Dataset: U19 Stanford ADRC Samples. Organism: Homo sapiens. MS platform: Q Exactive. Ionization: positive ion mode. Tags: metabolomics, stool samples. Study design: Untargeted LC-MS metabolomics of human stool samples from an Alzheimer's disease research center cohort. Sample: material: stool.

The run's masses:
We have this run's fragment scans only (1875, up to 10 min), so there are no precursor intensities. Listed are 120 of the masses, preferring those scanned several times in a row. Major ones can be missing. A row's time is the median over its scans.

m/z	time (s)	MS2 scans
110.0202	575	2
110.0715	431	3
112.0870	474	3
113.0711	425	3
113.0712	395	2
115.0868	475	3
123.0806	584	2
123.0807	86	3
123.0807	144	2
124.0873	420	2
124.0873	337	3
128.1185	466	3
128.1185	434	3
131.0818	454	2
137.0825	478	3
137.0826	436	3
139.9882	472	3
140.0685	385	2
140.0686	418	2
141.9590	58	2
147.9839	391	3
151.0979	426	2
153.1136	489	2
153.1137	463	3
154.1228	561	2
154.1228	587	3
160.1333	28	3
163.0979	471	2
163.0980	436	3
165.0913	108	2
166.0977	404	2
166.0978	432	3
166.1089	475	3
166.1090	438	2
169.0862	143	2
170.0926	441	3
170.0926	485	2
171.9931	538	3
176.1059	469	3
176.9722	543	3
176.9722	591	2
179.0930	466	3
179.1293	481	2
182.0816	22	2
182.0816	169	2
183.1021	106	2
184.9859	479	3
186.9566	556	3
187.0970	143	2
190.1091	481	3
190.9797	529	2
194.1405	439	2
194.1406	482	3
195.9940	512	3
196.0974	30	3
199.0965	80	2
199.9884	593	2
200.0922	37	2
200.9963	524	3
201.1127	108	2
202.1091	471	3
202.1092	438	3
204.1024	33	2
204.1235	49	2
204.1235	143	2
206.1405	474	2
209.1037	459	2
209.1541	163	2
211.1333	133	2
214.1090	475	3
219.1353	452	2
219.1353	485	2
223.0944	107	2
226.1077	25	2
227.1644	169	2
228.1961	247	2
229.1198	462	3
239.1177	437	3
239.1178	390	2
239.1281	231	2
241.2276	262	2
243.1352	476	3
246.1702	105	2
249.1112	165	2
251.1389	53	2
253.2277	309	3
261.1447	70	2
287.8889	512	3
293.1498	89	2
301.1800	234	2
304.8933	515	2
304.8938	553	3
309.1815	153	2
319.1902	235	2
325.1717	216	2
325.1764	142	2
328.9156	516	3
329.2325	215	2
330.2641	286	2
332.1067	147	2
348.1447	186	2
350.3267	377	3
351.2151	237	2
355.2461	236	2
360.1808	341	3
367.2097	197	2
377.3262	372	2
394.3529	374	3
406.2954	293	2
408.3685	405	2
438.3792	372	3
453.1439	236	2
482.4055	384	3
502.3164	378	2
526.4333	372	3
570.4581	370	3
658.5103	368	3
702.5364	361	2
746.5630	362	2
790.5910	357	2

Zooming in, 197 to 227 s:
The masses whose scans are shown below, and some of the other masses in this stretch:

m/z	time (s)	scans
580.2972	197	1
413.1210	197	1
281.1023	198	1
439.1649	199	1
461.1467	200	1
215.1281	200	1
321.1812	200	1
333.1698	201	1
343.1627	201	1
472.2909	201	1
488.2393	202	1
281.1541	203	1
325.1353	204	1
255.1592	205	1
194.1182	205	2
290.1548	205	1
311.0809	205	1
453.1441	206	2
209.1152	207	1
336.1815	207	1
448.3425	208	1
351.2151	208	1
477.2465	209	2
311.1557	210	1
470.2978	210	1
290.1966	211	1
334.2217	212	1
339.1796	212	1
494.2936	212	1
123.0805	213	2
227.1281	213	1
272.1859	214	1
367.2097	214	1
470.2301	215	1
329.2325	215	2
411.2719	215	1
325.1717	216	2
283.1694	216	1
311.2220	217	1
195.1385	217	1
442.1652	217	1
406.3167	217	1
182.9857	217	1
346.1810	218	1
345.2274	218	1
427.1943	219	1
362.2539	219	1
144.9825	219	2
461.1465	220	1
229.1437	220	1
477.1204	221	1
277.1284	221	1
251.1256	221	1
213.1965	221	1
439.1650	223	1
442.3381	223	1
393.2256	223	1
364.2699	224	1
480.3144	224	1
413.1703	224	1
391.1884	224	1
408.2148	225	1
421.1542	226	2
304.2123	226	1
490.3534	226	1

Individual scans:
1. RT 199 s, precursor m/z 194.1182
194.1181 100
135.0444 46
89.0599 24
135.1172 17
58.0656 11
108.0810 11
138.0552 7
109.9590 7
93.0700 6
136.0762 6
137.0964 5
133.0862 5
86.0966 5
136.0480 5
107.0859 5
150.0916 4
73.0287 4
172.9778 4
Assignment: Ion formula probably C11H16NO2+.
Annotated peaks: 194.1181 = C11H16NO2+ (precursor) | 150.0916 = C9H12NO+ | 138.0552 = C7H8NO2+ | 137.0964 = C9H13O+ | 136.0762 = C8H10NO+ | 135.1172 = C10H15+ | 135.0444 = C8H7O2+ | 108.0810 = C7H10N+ | 107.0859 = C8H11+ | 93.0700 = C7H9+ | 86.0966 = C5H12N+ | 73.0287 = C3H5O2+ | 58.0656 = C3H8N+

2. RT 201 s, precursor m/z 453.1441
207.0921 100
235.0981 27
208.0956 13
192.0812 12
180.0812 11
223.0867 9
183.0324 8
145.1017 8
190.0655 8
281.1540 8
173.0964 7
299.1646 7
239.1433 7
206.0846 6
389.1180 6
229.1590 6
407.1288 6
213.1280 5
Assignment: Likely formula C22H21ClN6O3 ([M+H]+, ion C22H22ClN6O3+).
Annotated peaks: 239.1433 = C17H19O+ | 235.0981 = C14H11N4+ | 223.0867 = C14H11N2O+ | 213.1280 = C15H17O+ | 207.0921 = C14H11N2+ | 192.0812 = C14H10N+ | 190.0655 = C14H8N+ | 183.0324 = C8H8ClN2O+ | 180.0812 = C13H10N+ | 173.0964 = C12H13O+ | 145.1017 = C11H13+

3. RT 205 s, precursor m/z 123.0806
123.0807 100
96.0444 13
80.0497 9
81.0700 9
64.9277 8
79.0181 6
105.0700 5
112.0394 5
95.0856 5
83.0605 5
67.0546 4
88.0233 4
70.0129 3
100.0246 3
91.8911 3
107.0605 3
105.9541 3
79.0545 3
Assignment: Likely formula C8H10O ([M+H]+, ion C8H11O+).

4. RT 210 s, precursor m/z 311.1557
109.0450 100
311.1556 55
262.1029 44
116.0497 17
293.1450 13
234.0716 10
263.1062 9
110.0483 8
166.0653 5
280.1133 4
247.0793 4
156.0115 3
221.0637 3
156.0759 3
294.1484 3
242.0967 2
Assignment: [M+H]+ of C19H19FN2O. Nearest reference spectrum N-desmethyl-citalopram, CNCCCC1(c2ccc(F)cc2)OCc2cc(C#N)ccc21; the fit is partial, so an isomer is as likely.
Annotated peaks: 311.1556 = C19H20FN2O+ (precursor) | 293.1450 = C19H18FN2+ | 262.1029 = C18H13FN+ | 234.0716 = C16H9FN+ | 166.0653 = C12H8N+ | 109.0450 = C7H6F+

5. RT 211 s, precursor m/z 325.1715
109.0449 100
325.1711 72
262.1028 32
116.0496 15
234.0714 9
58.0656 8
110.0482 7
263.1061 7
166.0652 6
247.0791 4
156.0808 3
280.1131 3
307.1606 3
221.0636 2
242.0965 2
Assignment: C20H21FN2O, seen as [M+H]+. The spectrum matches Citalopram, CN(C)CCCC1(c2ccc(F)cc2)OCc2cc(C#N)ccc21 (MSI level 2).
Annotated peaks: 325.1711 = C20H22FN2O+ (precursor) | 307.1606 = C20H20FN2+ | 280.1131 = C18H15FNO+ | 262.1028 = C18H13FN+ | 166.0652 = C12H8N+ | 156.0808 = C11H10N+ | 116.0496 = C8H6N+ | 109.0449 = C7H6F+ fluorobenzyl | 58.0656 = C3H8N+ dimethyliminium

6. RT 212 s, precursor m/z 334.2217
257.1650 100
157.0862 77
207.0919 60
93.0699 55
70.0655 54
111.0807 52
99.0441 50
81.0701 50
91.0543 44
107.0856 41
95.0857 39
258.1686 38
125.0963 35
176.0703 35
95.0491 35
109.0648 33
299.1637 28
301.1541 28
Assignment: Ion formula probably C16H32NO6+. Another ion of the same compound would help confirm this.
Annotated peaks: 176.0703 = C10H10NO2+ | 157.0862 = C8H13O3+ | 125.0963 = C8H13O+ | 111.0807 = C7H11O+ | 109.0648 = C7H9O+ | 107.0856 = C8H11+ | 99.0441 = C5H7O2+ | 95.0857 = C7H11+ | 95.0491 = C6H7O+ | 93.0699 = C7H9+ | 91.0543 = C7H7+ | 81.0701 = C6H9+ | 70.0655 = C4H8N+

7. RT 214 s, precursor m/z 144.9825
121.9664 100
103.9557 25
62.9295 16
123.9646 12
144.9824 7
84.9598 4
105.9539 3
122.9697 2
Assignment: Likely inorganic or metal-containing ion.

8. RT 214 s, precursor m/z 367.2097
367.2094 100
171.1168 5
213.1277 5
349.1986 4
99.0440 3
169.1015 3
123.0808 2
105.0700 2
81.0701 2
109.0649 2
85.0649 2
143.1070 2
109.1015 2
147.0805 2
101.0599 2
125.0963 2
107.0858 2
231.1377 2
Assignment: Ion formula probably C18H32NaO6+.
Annotated peaks: 367.2094 = C18H32NaO6+ (precursor) | 349.1986 = C18H30NaO5+ | 231.1377 = C15H19O2+ | 213.1277 = C15H17O+ | 171.1168 = C13H15+ | 169.1015 = C13H13+ | 147.0805 = C10H11O+ | 143.1070 = C8H15O2+ | 125.0963 = C8H13O+ | 123.0808 = C8H11O+ | 109.1015 = C8H13+ | 109.0649 = C7H9O+ | 107.0858 = C8H11+ | 105.0700 = C8H9+ | 101.0599 = C5H9O2+ | 99.0440 = C5H7O2+ | 85.0649 = C5H9O+ | 81.0701 = C6H9+

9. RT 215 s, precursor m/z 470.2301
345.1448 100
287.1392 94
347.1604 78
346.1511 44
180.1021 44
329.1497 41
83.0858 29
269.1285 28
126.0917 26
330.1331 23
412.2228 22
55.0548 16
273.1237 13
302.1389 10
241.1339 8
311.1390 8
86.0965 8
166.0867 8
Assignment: Ion formula probably C25H32N3O6+.
Annotated peaks: 412.2228 = C23H30N3O4+ | 347.1604 = C18H23N2O5+ | 345.1448 = C18H21N2O5+ | 330.1331 = C18H20NO5+ | 329.1497 = C18H21N2O4+ | 311.1390 = C18H19N2O3+ | 302.1389 = C17H20NO4+ | 287.1392 = C16H19N2O3+ | 273.1237 = C15H17N2O3+ | 269.1285 = C16H17N2O2+ | 241.1339 = C15H17N2O+ | 180.1021 = C10H14NO2+ | 166.0867 = C9H12NO2+ | 126.0917 = C7H12NO+ | 86.0965 = C5H12N+ | 83.0858 = C6H11+ | 55.0548 = C4H7+

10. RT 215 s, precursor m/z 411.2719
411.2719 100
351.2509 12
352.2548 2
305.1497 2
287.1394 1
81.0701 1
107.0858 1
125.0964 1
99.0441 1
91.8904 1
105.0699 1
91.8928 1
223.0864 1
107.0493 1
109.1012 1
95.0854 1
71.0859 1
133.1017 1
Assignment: Likely formula C21H40O6 ([M+Na]+, ion C21H40NaO6+). This scan alone may not settle the call.
Annotated peaks: 411.2719 = C21H40NaO6+ (precursor) | 351.2509 = C19H36NaO4+ | 133.1017 = C10H13+ | 125.0964 = C8H13O+ | 109.1012 = C8H13+ | 107.0858 = C8H11+ | 107.0493 = C7H7O+ | 105.0699 = C8H9+ | 99.0441 = C5H7O2+ | 95.0854 = C7H11+ | 81.0701 = C6H9+ | 71.0859 = C5H11+

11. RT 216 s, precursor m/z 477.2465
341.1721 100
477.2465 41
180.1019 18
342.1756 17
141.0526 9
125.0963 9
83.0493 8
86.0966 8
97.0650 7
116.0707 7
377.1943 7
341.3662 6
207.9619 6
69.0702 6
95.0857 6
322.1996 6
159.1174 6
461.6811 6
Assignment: Ion formula probably C26H37O8+. This scan alone may not settle the call.

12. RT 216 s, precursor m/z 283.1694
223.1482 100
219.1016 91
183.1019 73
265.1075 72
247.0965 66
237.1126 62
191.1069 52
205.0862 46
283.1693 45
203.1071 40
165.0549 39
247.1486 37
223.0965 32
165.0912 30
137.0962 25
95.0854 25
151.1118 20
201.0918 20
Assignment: Ion formula probably C19H23O2+.

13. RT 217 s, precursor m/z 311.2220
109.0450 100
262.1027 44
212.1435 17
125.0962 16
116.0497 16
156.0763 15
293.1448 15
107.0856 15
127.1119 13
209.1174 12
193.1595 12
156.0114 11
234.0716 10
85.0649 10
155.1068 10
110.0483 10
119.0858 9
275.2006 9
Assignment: Ion formula probably C18H31O4+. Some main peaks are unassigned, so the spectrum may be mixed.

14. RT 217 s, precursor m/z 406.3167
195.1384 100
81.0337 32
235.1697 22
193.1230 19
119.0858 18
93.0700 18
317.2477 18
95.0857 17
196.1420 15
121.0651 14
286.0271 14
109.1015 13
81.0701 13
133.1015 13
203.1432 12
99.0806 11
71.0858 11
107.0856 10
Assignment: Appears at about the same time as scan 10, and the two masses fit one molecule, C21H40O6, as [M+Na]+ there and [M+NH4]+ here. That would make the ion C21H44NO6+.
Annotated peaks: 317.2477 = C21H33O2+ | 203.1432 = C14H19O+ | 195.1384 = C12H19O2+ | 193.1230 = C12H17O2+ | 133.1015 = C10H13+ | 121.0651 = C8H9O+ | 119.0858 = C9H11+ | 109.1015 = C8H13+ | 107.0856 = C8H11+ | 99.0806 = C6H11O+ | 95.0857 = C7H11+ | 93.0700 = C7H9+ | 81.0701 = C6H9+ | 81.0337 = C5H5O+ | 71.0858 = C5H11+

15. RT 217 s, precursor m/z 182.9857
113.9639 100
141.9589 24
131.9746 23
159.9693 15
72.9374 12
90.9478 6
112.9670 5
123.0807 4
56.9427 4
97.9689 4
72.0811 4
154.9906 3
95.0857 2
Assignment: Likely inorganic or metal-containing ion.

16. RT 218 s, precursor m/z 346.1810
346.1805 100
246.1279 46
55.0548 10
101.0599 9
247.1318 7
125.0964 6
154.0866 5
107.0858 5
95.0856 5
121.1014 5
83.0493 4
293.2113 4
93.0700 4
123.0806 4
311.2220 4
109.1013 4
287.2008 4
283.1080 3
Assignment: Ranked ion formulas (unconfirmed): C23H24NO2+, score 0.56. If C23H24NO2+: peaks explained: 246.1279 C18H16N+, 154.0866 C8H12NO2+, 125.0964 C8H13O+, 123.0806 C8H11O+, 121.1014 C9H13+, 109.1013 C8H13+, 107.0858 C8H11+, 101.0599 C5H9O2+, 95.0856 C7H11+, 93.0700 C7H9+, 83.0493 C5H7O+, 55.0548 C4H7+. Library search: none.

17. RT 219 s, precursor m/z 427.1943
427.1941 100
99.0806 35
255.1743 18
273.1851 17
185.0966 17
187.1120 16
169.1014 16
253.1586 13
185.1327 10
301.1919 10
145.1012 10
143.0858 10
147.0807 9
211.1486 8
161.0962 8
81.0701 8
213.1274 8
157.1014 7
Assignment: Ion formula probably C25H31O4S+. Class: Steroids and steroid derivatives.
Ranked candidates for C25H30O4S [M+H]+: 46% Mespirenone, CC(=O)SC1CC2=CC(=O)C=CC2(C)C2CCC3(C)C(C4CC4C34CCC(=O)O4)C12 | 54% not listed
Annotated peaks: 427.1941 = C25H31O4S+ (precursor) | 273.1851 = C18H25O2+ | 255.1743 = C18H23O+ | 253.1586 = C18H21O+ | 213.1274 = C15H17O+ | 211.1486 = C16H19+ | 187.1120 = C13H15O+ | 185.1327 = C14H17+ | 185.0966 = C13H13O+ | 169.1014 = C13H13+ | 161.0962 = C11H13O+ | 157.1014 = C12H13+ | 147.0807 = C10H11O+ | 145.1012 = C11H13+ | 143.0858 = C11H11+ | 99.0806 = C6H11O+ | 81.0701 = C6H9+

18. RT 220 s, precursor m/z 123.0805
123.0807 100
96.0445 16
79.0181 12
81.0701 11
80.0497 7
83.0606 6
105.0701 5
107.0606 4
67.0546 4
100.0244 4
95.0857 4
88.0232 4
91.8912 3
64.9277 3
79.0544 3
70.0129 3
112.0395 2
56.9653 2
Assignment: Likely formula C8H10O ([M+H]+, ion C8H11O+).

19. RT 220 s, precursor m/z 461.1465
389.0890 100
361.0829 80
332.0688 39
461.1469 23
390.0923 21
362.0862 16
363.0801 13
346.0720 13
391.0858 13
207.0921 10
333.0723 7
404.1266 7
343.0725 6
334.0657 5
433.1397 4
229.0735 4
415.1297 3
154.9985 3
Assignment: Ion formula probably C22H23ClN6NaO2+.
Annotated peaks: 461.1469 = C22H23ClN6NaO2+ (precursor) | 389.0890 = C18H15ClN6NaO+ | 361.0829 = C18H15ClN4NaO+ | 346.0720 = C18H14ClN3NaO+ | 332.0688 = C16H12ClN5Na+

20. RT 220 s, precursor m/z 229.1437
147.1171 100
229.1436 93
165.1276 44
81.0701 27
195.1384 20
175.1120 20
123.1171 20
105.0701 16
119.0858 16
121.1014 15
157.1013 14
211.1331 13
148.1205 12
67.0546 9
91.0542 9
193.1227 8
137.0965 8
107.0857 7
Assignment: [M+H]+ of C12H20O4. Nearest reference: FA 12:2;O2; the fit is partial.
Annotated peaks: 229.1436 = C12H21O4+ (precursor) | 193.1227 = C12H17O2+ | 175.1120 = C12H15O+ | 165.1276 = C11H17O+ | 157.1013 = C12H13+ | 147.1171 = C11H15+ | 123.1171 = C9H15+ | 121.1014 = C9H13+ | 119.0858 = C9H11+ | 107.0857 = C8H11+ | 105.0701 = C8H9+ | 91.0542 = C7H7+ | 81.0701 = C6H9+ | 67.0546 = C5H7+

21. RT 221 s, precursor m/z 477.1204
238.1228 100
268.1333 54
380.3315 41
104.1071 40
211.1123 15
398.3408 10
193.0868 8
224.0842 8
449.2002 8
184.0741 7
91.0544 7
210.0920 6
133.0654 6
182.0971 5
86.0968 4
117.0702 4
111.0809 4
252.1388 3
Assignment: Tentatively CC(O)CCc1nc(Cl)c(CO)n1Cc1ccc(-c2ccccc2-c2nn[nH]n2)cc1 or a related isomer (C22H23ClN6O2, [M+K]+). Another ion of the same compound would help confirm this.
Annotated peaks: 238.1228 = C16H16NO+ | 211.1123 = C15H15O+ | 210.0920 = C14H12NO+ | 182.0971 = C13H12N+ | 133.0654 = C9H9O+ | 104.1071 = C5H14NO+ | 91.0544 = C7H7+ | 86.0968 = C5H12N+

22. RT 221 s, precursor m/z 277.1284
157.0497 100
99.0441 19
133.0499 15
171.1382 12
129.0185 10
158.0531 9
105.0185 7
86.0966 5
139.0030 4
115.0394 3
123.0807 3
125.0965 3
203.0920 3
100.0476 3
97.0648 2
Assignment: Likely Triethyl citrate, CCOC(=O)CC(O)(CC(=O)OCC)C(=O)OCC or a close isomer (C12H20O7, [M+H]+).
Ranked candidates for C12H20O7 [M+H]+: 36% Triethyl citrate, CCOC(=O)CC(O)(CC(=O)OCC)C(=O)OCC | 64% not listed
Annotated peaks: 171.1382 = C10H19O2+ | 157.0497 = C7H9O4+ | 133.0499 = C5H9O4+ | 129.0185 = C5H5O4+ | 105.0185 = C3H5O4+ | 99.0441 = C5H7O2+

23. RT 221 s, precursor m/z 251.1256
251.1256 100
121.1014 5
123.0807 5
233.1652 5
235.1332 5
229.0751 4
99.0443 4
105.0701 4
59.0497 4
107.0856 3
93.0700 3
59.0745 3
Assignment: Elutes with scan 20, and the two masses fit one molecule, C12H20O4, as [M+H]+ there and [M+Na]+ here. Tentatively the lipid FA 12:2;O2 (C12H20O4, [M+Na]+). Another ion of the same compound would help confirm this.
Annotated peaks: 251.1256 = C12H20NaO4+ (precursor) | 123.0807 = C8H11O+ | 121.1014 = C9H13+ | 107.0856 = C8H11+ | 105.0701 = C8H9+ | 99.0443 = C5H7O2+ | 93.0700 = C7H9+ | 59.0497 = C3H7O+

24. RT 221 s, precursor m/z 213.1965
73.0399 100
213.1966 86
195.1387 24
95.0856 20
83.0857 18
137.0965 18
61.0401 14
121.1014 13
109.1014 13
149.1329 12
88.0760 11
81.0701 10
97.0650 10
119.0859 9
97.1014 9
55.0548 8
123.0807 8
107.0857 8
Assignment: Likely formula C12H24N2O ([M+H]+, ion C12H25N2O+).
Annotated peaks: 213.1966 = C12H25N2O+ (precursor) | 149.1329 = C11H17+ | 121.1014 = C9H13+ | 109.1014 = C8H13+ | 107.0857 = C8H11+ | 97.1014 = C7H13+ | 97.0650 = C6H9O+ | 95.0856 = C7H11+ | 88.0760 = C4H10NO+ | 83.0857 = C6H11+ | 81.0701 = C6H9+ | 73.0399 = C2H5N2O+ | 55.0548 = C4H7+

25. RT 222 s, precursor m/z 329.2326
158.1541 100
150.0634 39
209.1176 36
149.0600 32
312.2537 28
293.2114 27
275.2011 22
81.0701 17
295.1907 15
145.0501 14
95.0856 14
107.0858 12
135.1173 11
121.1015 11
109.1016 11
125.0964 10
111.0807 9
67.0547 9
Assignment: Ion formula probably C18H33O5+.

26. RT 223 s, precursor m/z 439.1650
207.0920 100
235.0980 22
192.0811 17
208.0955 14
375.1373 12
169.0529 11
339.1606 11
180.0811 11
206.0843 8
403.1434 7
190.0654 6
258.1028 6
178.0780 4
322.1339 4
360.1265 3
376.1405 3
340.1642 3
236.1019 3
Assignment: Appears at about the same time as scan 21, and the two masses fit one molecule, C22H23ClN6O2, as [M+K]+ there and [M+H]+ here. Tentatively CC(O)CCc1nc(Cl)c(CO)n1Cc1ccc(-c2ccccc2-c2nn[nH]n2)cc1 or a related isomer (C22H23ClN6O2, [M+H]+).
Ranked candidates for C22H23ClN6O2 [M+H]+: 41% CC(O)CCc1nc(Cl)c(CO)n1Cc1ccc(-c2ccccc2-c2nn[nH]n2)cc1 | 6% CCCC(O)c1nc(Cl)c(CO)n1Cc1ccc(-c2ccccc2-c2nn[nH]n2)cc1 | 53% not listed
Annotated peaks: 403.1434 = C22H20ClN6+ | 339.1606 = C22H19N4+ | 258.1028 = C17H12N3+ | 235.0980 = C14H11N4+ | 207.0920 = C14H11N2+ | 192.0811 = C14H10N+ | 190.0654 = C14H8N+ | 180.0811 = C13H10N+ | 169.0529 = C8H10ClN2+

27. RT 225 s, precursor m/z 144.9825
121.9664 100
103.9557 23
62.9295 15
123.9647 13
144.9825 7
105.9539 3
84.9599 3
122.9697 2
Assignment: Likely inorganic or metal-containing ion.

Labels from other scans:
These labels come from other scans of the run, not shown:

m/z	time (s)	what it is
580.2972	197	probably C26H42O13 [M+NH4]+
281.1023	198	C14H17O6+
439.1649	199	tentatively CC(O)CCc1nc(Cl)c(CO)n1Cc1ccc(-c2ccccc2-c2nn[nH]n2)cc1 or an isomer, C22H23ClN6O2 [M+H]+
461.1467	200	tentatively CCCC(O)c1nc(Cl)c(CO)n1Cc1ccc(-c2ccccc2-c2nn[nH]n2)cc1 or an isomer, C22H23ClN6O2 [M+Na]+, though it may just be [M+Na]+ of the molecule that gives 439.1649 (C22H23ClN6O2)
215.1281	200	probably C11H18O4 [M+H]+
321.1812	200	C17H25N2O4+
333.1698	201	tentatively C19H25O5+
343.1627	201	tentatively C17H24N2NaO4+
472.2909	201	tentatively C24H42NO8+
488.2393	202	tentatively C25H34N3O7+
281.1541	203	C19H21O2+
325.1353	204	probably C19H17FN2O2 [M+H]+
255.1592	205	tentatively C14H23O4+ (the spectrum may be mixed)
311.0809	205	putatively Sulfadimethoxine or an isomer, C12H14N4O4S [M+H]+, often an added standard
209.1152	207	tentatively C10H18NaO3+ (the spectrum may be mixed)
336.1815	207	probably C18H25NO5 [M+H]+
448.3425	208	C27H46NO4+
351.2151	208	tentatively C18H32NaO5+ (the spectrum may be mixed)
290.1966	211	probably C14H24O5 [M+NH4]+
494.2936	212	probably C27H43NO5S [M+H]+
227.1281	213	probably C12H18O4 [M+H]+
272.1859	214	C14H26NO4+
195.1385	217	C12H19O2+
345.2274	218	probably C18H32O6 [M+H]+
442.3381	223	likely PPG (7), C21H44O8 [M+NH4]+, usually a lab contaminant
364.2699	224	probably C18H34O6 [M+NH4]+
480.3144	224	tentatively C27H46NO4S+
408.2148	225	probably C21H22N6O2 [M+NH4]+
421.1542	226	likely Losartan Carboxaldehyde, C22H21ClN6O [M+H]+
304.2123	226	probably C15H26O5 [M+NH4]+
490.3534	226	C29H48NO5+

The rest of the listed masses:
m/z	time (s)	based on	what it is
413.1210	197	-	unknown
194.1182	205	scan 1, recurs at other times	tentatively C11H16NO2+ (perhaps background, or a peak's tail)
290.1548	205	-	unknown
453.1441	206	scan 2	probably C22H21ClN6O3 [M+H]+
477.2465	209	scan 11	tentatively C26H37O8+
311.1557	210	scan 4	tentatively N-desmethyl-citalopram or an isomer, C19H19FN2O [M+H]+
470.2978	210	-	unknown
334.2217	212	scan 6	tentatively C16H32NO6+
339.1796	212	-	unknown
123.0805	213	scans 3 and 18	probably C8H10O [M+H]+
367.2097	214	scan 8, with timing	probably [M+Na]+ of the molecule that gives 345.2274 (C18H32O6)
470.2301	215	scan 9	tentatively C25H32N3O6+
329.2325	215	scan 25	tentatively C18H33O5+
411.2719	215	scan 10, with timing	probably [M+Na]+ of the molecule that gives 406.3167 (C21H40O6)
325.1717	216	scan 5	putatively Citalopram, C20H21FN2O [M+H]+
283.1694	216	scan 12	tentatively C19H23O2+
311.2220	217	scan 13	tentatively C18H31O4+ (the spectrum may be mixed)
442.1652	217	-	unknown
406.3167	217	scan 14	probably C21H40O6 [M+NH4]+
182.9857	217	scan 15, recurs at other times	probably an inorganic or metal-containing ion (perhaps background, or a peak's tail)
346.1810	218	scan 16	unknown
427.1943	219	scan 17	tentatively C25H31O4S+
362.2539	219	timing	probably [M+NH4]+ of the molecule that gives 345.2274 (C18H32O6)
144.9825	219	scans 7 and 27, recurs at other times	probably an inorganic or metal-containing ion (perhaps background, or a peak's tail)
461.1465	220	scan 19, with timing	probably [M+Na]+ of the molecule that gives 439.1650 (C22H23ClN6O2)
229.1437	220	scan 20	tentatively FA 12:2;O2 or an isomer, C12H20O4 [M+H]+
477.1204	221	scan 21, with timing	probably [M+K]+ of the molecule that gives 439.1650 (C22H23ClN6O2)
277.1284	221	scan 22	likely Triethyl citrate or an isomer, C12H20O7 [M+H]+, usually a lab contaminant
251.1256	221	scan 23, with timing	probably [M+Na]+ of the molecule that gives 229.1437 (tentatively FA 12:2;O2 or an isomer)
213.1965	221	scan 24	probably C12H24N2O [M+H]+
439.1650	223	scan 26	tentatively CC(O)CCc1nc(Cl)c(CO)n1Cc1ccc(-c2ccccc2-c2nn[nH]n2)cc1 or an isomer, C22H23ClN6O2 [M+H]+
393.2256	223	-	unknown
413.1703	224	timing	probably [M+Na]+ of the molecule that gives 408.2148 (C21H22N6O2)
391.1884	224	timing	probably [M+H]+ of the molecule that gives 408.2148 (C21H22N6O2)

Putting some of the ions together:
- At 217 s, 2 masses probably come from one molecule, C21H40O6: 406.3167 [M+NH4]+ and 411.2719 [M+Na]+.
- At 218 s, 3 masses probably come from one molecule, C18H32O6: 345.2274 [M+H]+, 367.2097 [M+Na]+ and 362.2539 [M+NH4]+.
- At 220 s, 2 masses probably come from one molecule, tentatively FA 12:2;O2 or an isomer (C12H20O4): 229.1437 [M+H]+ and 251.1256 [M+Na]+.
- At 223 s, 3 masses probably come from one molecule, tentatively CC(O)CCc1nc(Cl)c(CO)n1Cc1ccc(-c2ccccc2-c2nn[nH]n2)cc1 or an isomer (C22H23ClN6O2): 439.1650 [M+H]+, 461.1465 [M+Na]+ and 477.1204 [M+K]+.
- At 225 s, 3 masses probably come from one molecule, C21H22N6O2: 408.2148 [M+NH4]+, 391.1884 [M+H]+ and 413.1703 [M+Na]+.